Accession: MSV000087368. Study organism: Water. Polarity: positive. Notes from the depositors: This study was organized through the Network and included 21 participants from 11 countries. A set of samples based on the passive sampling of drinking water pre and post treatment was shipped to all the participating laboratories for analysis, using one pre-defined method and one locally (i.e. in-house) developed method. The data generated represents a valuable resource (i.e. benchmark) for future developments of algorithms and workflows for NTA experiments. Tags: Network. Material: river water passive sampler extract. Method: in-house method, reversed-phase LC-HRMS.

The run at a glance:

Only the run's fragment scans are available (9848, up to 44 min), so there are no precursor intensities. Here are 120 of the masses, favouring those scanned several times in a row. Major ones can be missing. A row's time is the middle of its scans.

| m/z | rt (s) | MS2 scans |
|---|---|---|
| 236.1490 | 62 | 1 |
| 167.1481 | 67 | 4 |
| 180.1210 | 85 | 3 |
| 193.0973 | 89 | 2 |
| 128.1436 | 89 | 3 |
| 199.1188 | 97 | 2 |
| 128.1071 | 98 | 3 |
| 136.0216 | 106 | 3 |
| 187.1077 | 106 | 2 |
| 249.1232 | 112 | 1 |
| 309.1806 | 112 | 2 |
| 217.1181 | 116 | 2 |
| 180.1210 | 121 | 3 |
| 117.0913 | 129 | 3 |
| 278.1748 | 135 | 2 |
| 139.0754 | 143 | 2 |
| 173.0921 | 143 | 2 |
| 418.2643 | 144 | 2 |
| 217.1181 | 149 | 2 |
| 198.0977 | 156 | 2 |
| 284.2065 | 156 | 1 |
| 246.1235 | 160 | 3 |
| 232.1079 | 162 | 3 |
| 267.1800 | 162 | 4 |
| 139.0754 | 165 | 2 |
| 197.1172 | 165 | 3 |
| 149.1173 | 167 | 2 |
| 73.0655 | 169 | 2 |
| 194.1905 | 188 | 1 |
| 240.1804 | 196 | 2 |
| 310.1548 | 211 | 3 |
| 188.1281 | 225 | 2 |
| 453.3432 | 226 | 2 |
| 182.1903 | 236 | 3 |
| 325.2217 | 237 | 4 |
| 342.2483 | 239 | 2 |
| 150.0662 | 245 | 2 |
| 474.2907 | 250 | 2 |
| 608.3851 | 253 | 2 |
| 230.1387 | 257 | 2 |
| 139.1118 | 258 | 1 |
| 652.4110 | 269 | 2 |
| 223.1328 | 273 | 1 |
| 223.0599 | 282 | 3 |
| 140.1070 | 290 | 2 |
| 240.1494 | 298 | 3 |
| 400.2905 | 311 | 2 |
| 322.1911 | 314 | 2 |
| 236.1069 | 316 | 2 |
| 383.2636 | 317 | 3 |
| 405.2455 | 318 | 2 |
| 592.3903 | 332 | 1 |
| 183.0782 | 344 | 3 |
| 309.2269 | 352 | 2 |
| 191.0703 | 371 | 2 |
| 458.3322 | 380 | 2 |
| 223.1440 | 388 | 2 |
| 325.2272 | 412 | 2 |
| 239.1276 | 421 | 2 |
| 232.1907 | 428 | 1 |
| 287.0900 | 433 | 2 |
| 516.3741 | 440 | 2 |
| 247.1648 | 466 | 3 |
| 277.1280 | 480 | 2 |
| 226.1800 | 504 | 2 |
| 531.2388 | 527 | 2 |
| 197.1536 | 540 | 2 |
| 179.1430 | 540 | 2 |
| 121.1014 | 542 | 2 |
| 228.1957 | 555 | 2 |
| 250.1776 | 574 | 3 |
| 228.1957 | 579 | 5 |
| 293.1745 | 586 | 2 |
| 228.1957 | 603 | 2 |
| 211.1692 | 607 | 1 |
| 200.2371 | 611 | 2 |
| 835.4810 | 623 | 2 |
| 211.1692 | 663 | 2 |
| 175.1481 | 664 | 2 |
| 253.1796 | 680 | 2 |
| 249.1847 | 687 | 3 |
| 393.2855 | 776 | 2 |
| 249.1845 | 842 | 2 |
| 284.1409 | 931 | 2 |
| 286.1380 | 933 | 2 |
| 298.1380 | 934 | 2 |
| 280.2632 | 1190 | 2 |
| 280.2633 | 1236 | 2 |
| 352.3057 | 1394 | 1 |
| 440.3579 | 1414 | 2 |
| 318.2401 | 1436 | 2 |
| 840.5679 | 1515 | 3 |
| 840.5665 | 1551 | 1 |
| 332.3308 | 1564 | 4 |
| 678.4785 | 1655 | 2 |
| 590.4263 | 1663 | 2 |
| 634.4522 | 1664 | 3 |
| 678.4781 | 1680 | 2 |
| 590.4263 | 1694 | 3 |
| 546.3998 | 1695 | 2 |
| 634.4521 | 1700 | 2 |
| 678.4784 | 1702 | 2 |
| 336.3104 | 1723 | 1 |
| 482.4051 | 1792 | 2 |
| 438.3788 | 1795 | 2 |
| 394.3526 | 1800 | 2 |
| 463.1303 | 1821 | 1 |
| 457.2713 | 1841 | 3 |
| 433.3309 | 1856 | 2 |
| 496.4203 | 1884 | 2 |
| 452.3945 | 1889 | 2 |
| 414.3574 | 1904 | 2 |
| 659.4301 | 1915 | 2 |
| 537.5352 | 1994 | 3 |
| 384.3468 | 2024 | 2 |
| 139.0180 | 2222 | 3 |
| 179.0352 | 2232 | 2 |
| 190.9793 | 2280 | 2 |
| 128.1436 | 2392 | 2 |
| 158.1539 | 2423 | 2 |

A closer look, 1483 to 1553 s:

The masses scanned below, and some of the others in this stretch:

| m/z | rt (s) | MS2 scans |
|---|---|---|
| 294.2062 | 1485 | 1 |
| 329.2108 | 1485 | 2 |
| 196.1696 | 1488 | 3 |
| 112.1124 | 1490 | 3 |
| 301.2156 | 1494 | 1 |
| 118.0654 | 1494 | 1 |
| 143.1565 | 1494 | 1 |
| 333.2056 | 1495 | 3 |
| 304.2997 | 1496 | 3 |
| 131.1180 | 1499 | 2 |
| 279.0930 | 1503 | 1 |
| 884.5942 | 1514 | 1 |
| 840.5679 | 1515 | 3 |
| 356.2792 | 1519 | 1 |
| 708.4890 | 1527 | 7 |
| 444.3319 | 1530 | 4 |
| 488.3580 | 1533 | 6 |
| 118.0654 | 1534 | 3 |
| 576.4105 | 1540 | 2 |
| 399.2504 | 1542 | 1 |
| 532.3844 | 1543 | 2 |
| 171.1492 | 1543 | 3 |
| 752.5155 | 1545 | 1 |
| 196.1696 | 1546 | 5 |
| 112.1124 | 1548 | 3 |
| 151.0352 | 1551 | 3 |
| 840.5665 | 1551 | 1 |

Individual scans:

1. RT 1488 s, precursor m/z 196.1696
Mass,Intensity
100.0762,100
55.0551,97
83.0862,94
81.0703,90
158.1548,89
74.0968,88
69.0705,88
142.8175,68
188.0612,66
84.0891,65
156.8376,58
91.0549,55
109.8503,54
Tentative composition C12H22NO+. (p = 0.90).
Assigned peaks:
m/z 158.1548 C9H20NO+ (loss of C3H2)
m/z 100.0762 C5H10NO+ (loss of C7H12)
m/z 91.0549 C7H7+
m/z 83.0862 C6H11+
m/z 81.0703 C6H9+
m/z 74.0968 C4H12N+
m/z 69.0705 C5H9+
m/z 55.0551 C4H7+
Chance of each structure for C12H21NO [M+H]+:
0.12 1-(2,2-dimethylhex-5-enyl)pyrrolidin-3-one, C=CCCC(C)(C)CN1CCC(=O)C1
0.88 other

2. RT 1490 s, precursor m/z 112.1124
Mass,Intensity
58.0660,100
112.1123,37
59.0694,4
Tentative composition C7H14N+. This spectrum alone may not be enough to confirm it. (p = 0.68).
Assigned peaks:
m/z 112.1123 precursor
m/z 58.0660 C3H8N+ (loss of C4H6)
Chance of each structure for C7H14N [M]+:
0.26 1,1-dimethyl-3,6-dihydro-2H-pyridin-1-ium, C[N+]1(C)CC=CCC1
0.74 other

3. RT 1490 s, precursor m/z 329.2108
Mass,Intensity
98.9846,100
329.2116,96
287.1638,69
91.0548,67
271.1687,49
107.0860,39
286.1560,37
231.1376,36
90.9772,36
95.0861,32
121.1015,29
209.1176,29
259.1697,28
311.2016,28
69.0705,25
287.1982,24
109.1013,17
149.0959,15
C21H29O3+; most likely C21H28O3 as [M+H]+. No structure assigned. (p = 0.81). Class: Benzopyrans.
Assigned peaks:
m/z 329.2116 precursor
m/z 311.2016 C21H27O2+ (loss of H2O)
m/z 287.1638 C18H23O3+ (loss of C3H6)
m/z 286.1560 C18H22O3+•
m/z 271.1687 C18H23O2+ (loss of C3H6O)
m/z 259.1697 C17H23O2+ (loss of C4H6O)
m/z 231.1376 C15H19O2+ (loss of C6H10O)
m/z 209.1176 C12H17O3+
m/z 149.0959 C10H13O+
m/z 121.1015 C9H13+
m/z 109.1013 C8H13+
m/z 107.0860 C8H11+
m/z 95.0861 C7H11+
m/z 91.0548 C7H7+
m/z 69.0705 C5H9+
Chance of each structure for C21H28O3 [M+H]+:
0.08 CCCCCc1cc(O)c2c(c1)OC(C)(C)C1=C2C(=O)C(C)CC1
0.08 CCCCCc1cc(O)c2c(c1)OC(C)(C)C1=C2CC(C)CC1=O
0.84 other

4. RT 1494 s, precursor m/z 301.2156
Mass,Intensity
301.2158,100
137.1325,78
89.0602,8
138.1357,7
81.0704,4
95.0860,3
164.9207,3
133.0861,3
C20H29O2+; most likely C20H28O2 as [M+H]+. No structure assigned. (p = 0.79).
Assigned peaks:
m/z 301.2158 precursor
m/z 137.1325 C10H17+
m/z 95.0860 C7H11+
m/z 81.0704 C6H9+

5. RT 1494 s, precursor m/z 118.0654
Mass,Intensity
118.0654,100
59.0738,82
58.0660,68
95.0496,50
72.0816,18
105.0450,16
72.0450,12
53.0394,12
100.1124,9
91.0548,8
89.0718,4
Tentative composition C8H8N+. This spectrum alone may not be enough to confirm it.

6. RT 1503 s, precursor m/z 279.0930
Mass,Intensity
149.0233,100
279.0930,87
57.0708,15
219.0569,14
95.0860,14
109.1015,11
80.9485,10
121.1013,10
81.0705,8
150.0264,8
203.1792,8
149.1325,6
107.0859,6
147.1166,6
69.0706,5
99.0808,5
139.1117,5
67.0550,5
Tentative composition C18H16OP+.

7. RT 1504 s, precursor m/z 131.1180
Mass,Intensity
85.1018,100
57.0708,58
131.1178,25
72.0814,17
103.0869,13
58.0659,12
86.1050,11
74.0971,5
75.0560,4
C6H15N2O+; most likely C6H14N2O as [M+H]+. No structure assigned.

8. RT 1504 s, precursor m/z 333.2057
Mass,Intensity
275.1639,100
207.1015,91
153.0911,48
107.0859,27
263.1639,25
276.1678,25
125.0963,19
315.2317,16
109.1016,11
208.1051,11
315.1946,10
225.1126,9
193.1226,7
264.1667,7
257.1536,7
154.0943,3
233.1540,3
[M+H]+ of C20H28O4; a weak lead is Cannabichromanon, CCCCCc1cc(O)c2c(c1)OC(C)(C)C(CCC(C)=O)C2=O or something close to it. (p = 0.52). Class: Benzopyrans.
Assigned peaks:
m/z 315.1946 C20H27O3+ (loss of H2O)
m/z 275.1639 C17H23O3+ (loss of C3H6O)
m/z 263.1639 C16H23O3+ (loss of C4H6O)
m/z 257.1536 C17H21O2+ (loss of C3H8O2)
m/z 225.1126 C12H17O4+
m/z 207.1015 C12H15O3+
m/z 193.1226 C12H17O2+
m/z 153.0911 C9H13O2+
m/z 125.0963 C8H13O+
m/z 109.1016 C8H13+
m/z 107.0859 C8H11+
Chance of each structure for C20H28O4 [M+H]+:
0.47 Cannabichromanon, CCCCCc1cc(O)c2c(c1)OC(C)(C)C(CCC(C)=O)C2=O
0.53 other

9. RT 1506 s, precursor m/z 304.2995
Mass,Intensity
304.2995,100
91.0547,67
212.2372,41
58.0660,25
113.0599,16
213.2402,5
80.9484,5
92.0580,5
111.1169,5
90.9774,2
Benzododecinium, CCCCCCCCCCCC[N+](C)(C)Cc1ccccc1 or a close isomer (C21H38N, [M]+). (p = 0.92). Class: Benzene and substituted derivatives. This scan alone may not settle the call.
Assigned peaks:
m/z 304.2995 precursor
m/z 212.2372 C14H30N+ (loss of C7H8)
m/z 111.1169 C8H15+
m/z 91.0547 C7H7+
m/z 58.0660 C3H8N+

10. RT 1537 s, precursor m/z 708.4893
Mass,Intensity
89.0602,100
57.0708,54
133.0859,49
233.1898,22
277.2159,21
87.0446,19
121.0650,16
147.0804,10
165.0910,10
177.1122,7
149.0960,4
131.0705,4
Likely Octoxynol-11, CC(C)(C)CC(C)(C)c1ccc(OCCOCCOCCOCCOCCOCCOCCOCCOCCOCCOCCO)cc1 (C36H66O12, [M+NH4]+). (p = 0.76). Class: Benzene and substituted derivatives.
Assigned peaks:
m/z 277.2159 C18H29O2+ (piece *CCOCCOc1ccc(C(C)(C)CC(C)(C)C)cc1)
m/z 233.1898 C16H25O+ (piece *CCOc1ccc(C(C)(C)CC(C)(C)C)cc1)
m/z 177.1122 C8H17O4+ (piece *CCOCCOCCOCCO)
m/z 165.0910 C10H13O2+
m/z 149.0960 C10H13O+
m/z 147.0804 C10H11O+
m/z 133.0859 C6H13O3+ (piece *CCOCCOCCO)
m/z 121.0650 C8H9O+
m/z 89.0602 C4H9O2+ (piece *CCOCCO)
m/z 87.0446 C4H7O2+
m/z 57.0708 C4H9+ (piece *C(C)(C)C)
Chance of each structure for C36H66O12 [M+NH4]+:
0.76 Octoxynol-11, CC(C)(C)CC(C)(C)c1ccc(OCCOCCOCCOCCOCCOCCOCCOCCOCCOCCOCCO)cc1
0.03 CCCCCCCCc1ccc(OCCOCCOCCOCCOCCOCCOCCOCCOCCOCCOCCO)cc1
0.21 other

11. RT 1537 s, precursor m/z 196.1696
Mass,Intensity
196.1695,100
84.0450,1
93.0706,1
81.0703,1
C12H22NO+; most likely C12H21NO as [M+H]+. No structure assigned. (p = 0.86).
Assigned peaks:
m/z 196.1695 precursor
m/z 93.0706 C7H9+
m/z 84.0450 C4H6NO+
m/z 81.0703 C6H9+
Chance of each structure for C12H21NO [M+H]+:
0.05 Calyxamine B, CC(=O)C=C1CC(C)(C)NC(C)(C)C1
0.03 NC(CO)C12CCCC1C1CCC2C1 (in silico)
0.92 other

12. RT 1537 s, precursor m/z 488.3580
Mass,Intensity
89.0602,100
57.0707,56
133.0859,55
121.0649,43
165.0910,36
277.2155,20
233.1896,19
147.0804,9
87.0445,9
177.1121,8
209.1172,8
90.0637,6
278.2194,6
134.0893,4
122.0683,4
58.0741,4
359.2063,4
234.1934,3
Likely CC(C)(C)CC(C)(C)c1ccc(OCCOCCOCCOCCOCCOCCO)cc1 (C26H46O7, [M+NH4]+). (p = 0.77). Class: Benzene and substituted derivatives.
Assigned peaks:
m/z 233.1896 C16H25O+ (piece *CCOc1ccc(C(C)(C)CC(C)(C)C)cc1)
m/z 209.1172 C12H17O3+
m/z 165.0910 C10H13O2+
m/z 147.0804 C10H11O+
m/z 121.0649 C8H9O+
m/z 87.0445 C4H7O2+
m/z 57.0707 C4H9+ (piece *C(C)(C)C)
Chance of each structure for C26H46O7 [M+NH4]+:
0.77 CC(C)(C)CC(C)(C)c1ccc(OCCOCCOCCOCCOCCOCCO)cc1
0.23 other

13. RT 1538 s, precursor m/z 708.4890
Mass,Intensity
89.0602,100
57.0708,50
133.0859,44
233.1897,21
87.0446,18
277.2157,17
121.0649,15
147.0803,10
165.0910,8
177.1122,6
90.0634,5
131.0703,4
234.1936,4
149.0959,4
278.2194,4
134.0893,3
Likely Octoxynol-11, CC(C)(C)CC(C)(C)c1ccc(OCCOCCOCCOCCOCCOCCOCCOCCOCCOCCOCCO)cc1 (C36H66O12, [M+NH4]+). (p = 0.76). Class: Benzene and substituted derivatives.
Assigned peaks:
m/z 277.2157 C18H29O2+ (piece *CCOCCOc1ccc(C(C)(C)CC(C)(C)C)cc1)
m/z 233.1897 C16H25O+ (piece *CCOc1ccc(C(C)(C)CC(C)(C)C)cc1)
m/z 177.1122 C8H17O4+ (piece *CCOCCOCCOCCO)
m/z 165.0910 C10H13O2+
m/z 149.0959 C10H13O+
m/z 147.0803 C10H11O+
m/z 133.0859 C6H13O3+ (piece *CCOCCOCCO)
m/z 131.0703 C6H11O3+
m/z 121.0649 C8H9O+
m/z 89.0602 C4H9O2+ (piece *CCOCCO)
m/z 87.0446 C4H7O2+
m/z 57.0708 C4H9+ (piece *C(C)(C)C)
Chance of each structure for C36H66O12 [M+NH4]+:
0.76 Octoxynol-11, CC(C)(C)CC(C)(C)c1ccc(OCCOCCOCCOCCOCCOCCOCCOCCOCCOCCOCCO)cc1
0.03 CCCCCCCCc1ccc(OCCOCCOCCOCCOCCOCCOCCOCCOCCOCCOCCO)cc1
0.21 other

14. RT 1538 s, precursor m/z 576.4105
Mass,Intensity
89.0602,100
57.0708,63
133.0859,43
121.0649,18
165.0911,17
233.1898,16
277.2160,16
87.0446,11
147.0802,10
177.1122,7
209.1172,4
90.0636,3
Likely Anapoe-X-114, CC(C)(C)CC(C)(C)c1ccc(OCCOCCOCCOCCOCCOCCOCCOCCO)cc1 (C30H54O9, [M+NH4]+). (p = 0.72). Class: Benzene and substituted derivatives.
Assigned peaks:
m/z 277.2160 C18H29O2+ (piece *CCOCCOc1ccc(C(C)(C)CC(C)(C)C)cc1)
m/z 233.1898 C16H25O+ (piece *CCOc1ccc(C(C)(C)CC(C)(C)C)cc1)
m/z 209.1172 C12H17O3+
m/z 177.1122 C8H17O4+ (piece *CCOCCOCCOCCO)
m/z 165.0911 C10H13O2+
m/z 147.0802 C10H11O+
m/z 133.0859 C6H13O3+ (piece *CCOCCOCCO)
m/z 121.0649 C8H9O+
m/z 89.0602 C4H9O2+ (piece *CCOCCO)
m/z 87.0446 C4H7O2+
m/z 57.0708 C4H9+ (piece *C(C)(C)C)
Chance of each structure for C30H54O9 [M+NH4]+:
0.72 Anapoe-X-114, CC(C)(C)CC(C)(C)c1ccc(OCCOCCOCCOCCOCCOCCOCCOCCO)cc1
0.28 other

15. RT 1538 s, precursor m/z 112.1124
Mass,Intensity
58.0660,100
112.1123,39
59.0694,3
Tentative composition C7H14N+. This spectrum alone may not be enough to confirm it. (p = 0.57).
Assigned peaks:
m/z 112.1123 precursor
m/z 58.0660 C3H8N+ (loss of C4H6)
Chance of each structure for C7H14N [M]+:
0.22 1,1-dimethyl-3,6-dihydro-2H-pyridin-1-ium, C[N+]1(C)CC=CCC1
0.78 other

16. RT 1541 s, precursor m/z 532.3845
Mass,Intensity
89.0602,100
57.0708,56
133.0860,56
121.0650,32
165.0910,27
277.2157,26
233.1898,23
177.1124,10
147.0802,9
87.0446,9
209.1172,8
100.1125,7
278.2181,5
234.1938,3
Likely CC(C)(C)CC(C)(C)c1ccc(OCCOCCOCCOCCOCCOCCOCCO)cc1 (C28H50O8, [M+NH4]+). (p = 0.78). Class: Benzene and substituted derivatives.
Assigned peaks:
m/z 277.2157 C18H29O2+ (piece *CCOCCOc1ccc(C(C)(C)CC(C)(C)C)cc1)
m/z 233.1898 C16H25O+ (piece *CCOc1ccc(C(C)(C)CC(C)(C)C)cc1)
m/z 209.1172 C12H17O3+
m/z 165.0910 C10H13O2+
m/z 147.0802 C10H11O+
m/z 121.0650 C8H9O+
m/z 87.0446 C4H7O2+
m/z 57.0708 C4H9+ (piece *C(C)(C)C)
Chance of each structure for C28H50O8 [M+NH4]+:
0.78 CC(C)(C)CC(C)(C)c1ccc(OCCOCCOCCOCCOCCOCCOCCO)cc1
0.22 other

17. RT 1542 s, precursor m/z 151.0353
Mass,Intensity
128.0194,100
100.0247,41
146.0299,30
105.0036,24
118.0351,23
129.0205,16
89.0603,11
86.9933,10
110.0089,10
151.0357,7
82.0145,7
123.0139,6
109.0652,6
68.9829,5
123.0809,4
Probably not a sample metabolite as such: magnesium adduct ion, MgC5H7N2O2+. (p = 0.79)

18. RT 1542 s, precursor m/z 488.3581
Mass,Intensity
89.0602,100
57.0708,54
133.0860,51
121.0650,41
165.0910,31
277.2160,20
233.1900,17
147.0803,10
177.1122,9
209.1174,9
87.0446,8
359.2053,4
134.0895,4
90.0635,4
Likely CC(C)(C)CC(C)(C)c1ccc(OCCOCCOCCOCCOCCOCCO)cc1 (C26H46O7, [M+NH4]+). (p = 0.77). Class: Benzene and substituted derivatives.
Assigned peaks:
m/z 233.1900 C16H25O+ (piece *CCOc1ccc(C(C)(C)CC(C)(C)C)cc1)
m/z 209.1174 C12H17O3+
m/z 165.0910 C10H13O2+
m/z 147.0803 C10H11O+
m/z 121.0650 C8H9O+
m/z 87.0446 C4H7O2+
m/z 57.0708 C4H9+ (piece *C(C)(C)C)
Chance of each structure for C26H46O7 [M+NH4]+:
0.77 CC(C)(C)CC(C)(C)c1ccc(OCCOCCOCCOCCOCCOCCO)cc1
0.23 other

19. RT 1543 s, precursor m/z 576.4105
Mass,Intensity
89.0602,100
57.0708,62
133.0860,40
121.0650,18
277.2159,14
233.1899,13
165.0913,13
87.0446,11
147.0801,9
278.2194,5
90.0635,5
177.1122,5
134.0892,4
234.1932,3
Likely Anapoe-X-114, CC(C)(C)CC(C)(C)c1ccc(OCCOCCOCCOCCOCCOCCOCCOCCO)cc1 (C30H54O9, [M+NH4]+). (p = 0.72). Class: Benzene and substituted derivatives.
Assigned peaks:
m/z 277.2159 C18H29O2+ (piece *CCOCCOc1ccc(C(C)(C)CC(C)(C)C)cc1)
m/z 233.1899 C16H25O+ (piece *CCOc1ccc(C(C)(C)CC(C)(C)C)cc1)
m/z 177.1122 C8H17O4+ (piece *CCOCCOCCOCCO)
m/z 165.0913 C10H13O2+
m/z 147.0801 C10H11O+
m/z 133.0860 C6H13O3+ (piece *CCOCCOCCO)
m/z 121.0650 C8H9O+
m/z 89.0602 C4H9O2+ (piece *CCOCCO)
m/z 87.0446 C4H7O2+
m/z 57.0708 C4H9+ (piece *C(C)(C)C)
Chance of each structure for C30H54O9 [M+NH4]+:
0.72 Anapoe-X-114, CC(C)(C)CC(C)(C)c1ccc(OCCOCCOCCOCCOCCOCCOCCOCCO)cc1
0.28 other

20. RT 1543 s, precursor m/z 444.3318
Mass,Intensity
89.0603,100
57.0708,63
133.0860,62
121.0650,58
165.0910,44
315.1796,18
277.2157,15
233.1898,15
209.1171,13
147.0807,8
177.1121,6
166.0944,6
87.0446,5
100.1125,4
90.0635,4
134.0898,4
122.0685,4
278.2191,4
Likely CC(C)(C)CC(C)(C)c1ccc(OCCOCCOCCOCCOCCO)cc1 (C24H42O6, [M+NH4]+). (p = 0.75). Class: Benzene and substituted derivatives.
Assigned peaks:
m/z 315.1796 C16H27O6+ (piece *c1ccc(OCCOCCOCCOCCOCCO)cc1)
m/z 233.1898 C16H25O+ (piece *CCOc1ccc(C(C)(C)CC(C)(C)C)cc1)
m/z 209.1171 C12H17O3+
m/z 165.0910 C10H13O2+
m/z 147.0807 C10H11O+
m/z 121.0650 C8H9O+
m/z 87.0446 C4H7O2+
m/z 57.0708 C4H9+ (piece *C(C)(C)C)
Chance of each structure for C24H42O6 [M+NH4]+:
0.75 CC(C)(C)CC(C)(C)c1ccc(OCCOCCOCCOCCOCCO)cc1
0.25 other

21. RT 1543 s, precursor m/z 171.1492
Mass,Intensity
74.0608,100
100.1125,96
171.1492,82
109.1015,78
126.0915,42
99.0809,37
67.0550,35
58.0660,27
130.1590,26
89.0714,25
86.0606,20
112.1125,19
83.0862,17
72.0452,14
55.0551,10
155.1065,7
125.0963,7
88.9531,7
C9H19N2O+; most likely C9H18N2O as [M+H]+. No structure assigned. (p = 0.87).
Assigned peaks:
m/z 171.1492 precursor
m/z 126.0915 C7H12NO+ (loss of C2H7N)
m/z 125.0963 C8H13O+ (loss of CH6N2)
m/z 112.1125 C7H14N+ (loss of C2H5NO)
m/z 109.1015 C8H13+ (loss of CH6N2O)
m/z 100.1125 C6H14N+ (loss of C3H5NO)
m/z 99.0809 C6H11O+ (loss of C3H8N2)
m/z 89.0714 C3H9N2O+ (loss of C6H10)
m/z 86.0606 C4H8NO+ (loss of C5H11N)
m/z 83.0862 C6H11+ (loss of C3H8N2O)
m/z 74.0608 C3H8NO+ (loss of C6H11N)
m/z 72.0452 C3H6NO+ (loss of C6H13N)
m/z 67.0550 C5H7+
m/z 58.0660 C3H8N+
m/z 55.0551 C4H7+

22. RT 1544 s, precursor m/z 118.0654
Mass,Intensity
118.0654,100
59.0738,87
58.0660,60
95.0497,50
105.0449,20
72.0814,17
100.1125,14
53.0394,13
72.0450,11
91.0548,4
Composition C8H8N+; not identified further.

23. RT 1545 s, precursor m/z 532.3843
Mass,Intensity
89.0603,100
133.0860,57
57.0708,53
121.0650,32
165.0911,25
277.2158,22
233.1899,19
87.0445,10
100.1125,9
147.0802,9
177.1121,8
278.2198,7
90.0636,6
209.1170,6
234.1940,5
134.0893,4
Likely CC(C)(C)CC(C)(C)c1ccc(OCCOCCOCCOCCOCCOCCOCCO)cc1 (C28H50O8, [M+NH4]+). (p = 0.78). Class: Benzene and substituted derivatives.
Assigned peaks:
m/z 277.2158 C18H29O2+ (piece *CCOCCOc1ccc(C(C)(C)CC(C)(C)C)cc1)
m/z 233.1899 C16H25O+ (piece *CCOc1ccc(C(C)(C)CC(C)(C)C)cc1)
m/z 209.1170 C12H17O3+
m/z 165.0911 C10H13O2+
m/z 147.0802 C10H11O+
m/z 121.0650 C8H9O+
m/z 87.0445 C4H7O2+
m/z 57.0708 C4H9+ (piece *C(C)(C)C)
Chance of each structure for C28H50O8 [M+NH4]+:
0.78 CC(C)(C)CC(C)(C)c1ccc(OCCOCCOCCOCCOCCOCCOCCO)cc1
0.22 other

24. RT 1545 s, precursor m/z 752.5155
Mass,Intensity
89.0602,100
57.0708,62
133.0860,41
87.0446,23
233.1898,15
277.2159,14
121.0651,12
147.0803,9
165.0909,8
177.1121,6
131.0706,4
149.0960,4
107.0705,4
Likely CC(C)(C)CC(C)(C)c1ccc(OCCOCCOCCOCCOCCOCCOCCOCCOCCOCCOCCOCCO)cc1 (C38H70O13, [M+NH4]+). (p = 0.75). Class: Benzene and substituted derivatives.
Assigned peaks:
m/z 277.2159 C18H29O2+ (piece *CCOCCOc1ccc(C(C)(C)CC(C)(C)C)cc1)
m/z 233.1898 C16H25O+ (piece *CCOc1ccc(C(C)(C)CC(C)(C)C)cc1)
m/z 177.1121 C8H17O4+ (piece *CCOCCOCCOCCO)
m/z 165.0909 C10H13O2+
m/z 147.0803 C10H11O+
m/z 133.0860 C6H13O3+ (piece *CCOCCOCCO)
m/z 131.0706 C6H11O3+
m/z 121.0651 C8H9O+
m/z 89.0602 C4H9O2+ (piece *CCOCCO)
m/z 87.0446 C4H7O2+
m/z 57.0708 C4H9+ (piece *C(C)(C)C)
Chance of each structure for C38H70O13 [M+NH4]+:
0.75 CC(C)(C)CC(C)(C)c1ccc(OCCOCCOCCOCCOCCOCCOCCOCCOCCOCCOCCOCCO)cc1
0.04 CCCCCCCCc1ccc(OCCOCCOCCOCCOCCOCCOCCOCCOCCOCCOCCOCCO)cc1
0.21 other

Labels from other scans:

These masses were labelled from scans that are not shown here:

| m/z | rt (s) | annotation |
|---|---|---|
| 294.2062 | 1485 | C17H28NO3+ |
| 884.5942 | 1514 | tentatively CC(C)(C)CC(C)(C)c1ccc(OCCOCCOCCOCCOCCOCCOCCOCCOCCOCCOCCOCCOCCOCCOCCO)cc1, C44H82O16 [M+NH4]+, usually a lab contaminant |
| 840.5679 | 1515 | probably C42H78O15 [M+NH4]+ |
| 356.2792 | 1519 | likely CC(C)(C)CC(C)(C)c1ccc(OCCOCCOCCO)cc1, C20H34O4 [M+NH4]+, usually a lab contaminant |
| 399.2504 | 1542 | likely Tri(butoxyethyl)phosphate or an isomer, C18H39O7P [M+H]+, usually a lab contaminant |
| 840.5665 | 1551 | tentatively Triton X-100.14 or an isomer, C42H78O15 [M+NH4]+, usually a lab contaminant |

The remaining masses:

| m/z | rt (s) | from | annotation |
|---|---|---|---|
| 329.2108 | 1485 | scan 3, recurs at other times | probably C21H28O3 [M+H]+ (perhaps background, or a peak's tail) |
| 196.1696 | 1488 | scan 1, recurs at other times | tentatively C12H22NO+ (perhaps background, or a peak's tail) |
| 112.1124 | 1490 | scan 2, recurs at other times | tentatively C7H14N+ (perhaps background, or a peak's tail) |
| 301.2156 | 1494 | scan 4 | probably C20H28O2 [M+H]+ |
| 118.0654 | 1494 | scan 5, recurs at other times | tentatively C8H8N+ (perhaps background, or a peak's tail) |
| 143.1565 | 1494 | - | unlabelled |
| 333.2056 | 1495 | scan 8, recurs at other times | tentatively Cannabichromanon or an isomer, C20H28O4 [M+H]+ (perhaps background, or a peak's tail) |
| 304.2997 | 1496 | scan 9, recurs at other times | likely Benzododecinium or an isomer, C21H38N [M]+, usually a lab contaminant (perhaps background, or a peak's tail) |
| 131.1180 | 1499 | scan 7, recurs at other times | probably C6H14N2O [M+H]+ (perhaps background, or a peak's tail) |
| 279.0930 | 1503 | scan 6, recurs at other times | tentatively C18H16OP+ (perhaps background, or a peak's tail) |
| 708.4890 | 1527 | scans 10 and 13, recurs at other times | likely Octoxynol-11, C36H66O12 [M+NH4]+, usually a lab contaminant (perhaps background, or a peak's tail) |
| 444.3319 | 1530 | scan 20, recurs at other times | likely CC(C)(C)CC(C)(C)c1ccc(OCCOCCOCCOCCOCCO)cc1, C24H42O6 [M+NH4]+, usually a lab contaminant (perhaps background, or a peak's tail) |
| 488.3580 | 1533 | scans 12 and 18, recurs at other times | likely CC(C)(C)CC(C)(C)c1ccc(OCCOCCOCCOCCOCCOCCO)cc1, C26H46O7 [M+NH4]+, usually a lab contaminant (perhaps background, or a peak's tail) |
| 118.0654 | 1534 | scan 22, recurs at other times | probably C8H8N+ (perhaps background, or a peak's tail) |
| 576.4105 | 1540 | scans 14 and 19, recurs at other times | likely Anapoe-X-114, C30H54O9 [M+NH4]+, usually a lab contaminant (perhaps background, or a peak's tail) |
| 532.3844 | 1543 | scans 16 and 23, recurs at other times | likely CC(C)(C)CC(C)(C)c1ccc(OCCOCCOCCOCCOCCOCCOCCO)cc1, C28H50O8 [M+NH4]+, usually a lab contaminant (perhaps background, or a peak's tail) |
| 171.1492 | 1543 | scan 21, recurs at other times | probably C9H18N2O [M+H]+ (perhaps background, or a peak's tail) |
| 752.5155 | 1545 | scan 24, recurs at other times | likely CC(C)(C)CC(C)(C)c1ccc(OCCOCCOCCOCCOCCOCCOCCOCCOCCOCCOCCOCCO)cc1, C38H70O13 [M+NH4]+, usually a lab contaminant (perhaps background, or a peak's tail) |
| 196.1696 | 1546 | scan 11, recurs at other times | probably C12H21NO [M+H]+ (perhaps background, or a peak's tail) |
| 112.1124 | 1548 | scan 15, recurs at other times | tentatively C7H14N+ (perhaps background, or a peak's tail) |
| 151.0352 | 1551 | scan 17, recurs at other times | probably a magnesium adduct ion (perhaps background, or a peak's tail) |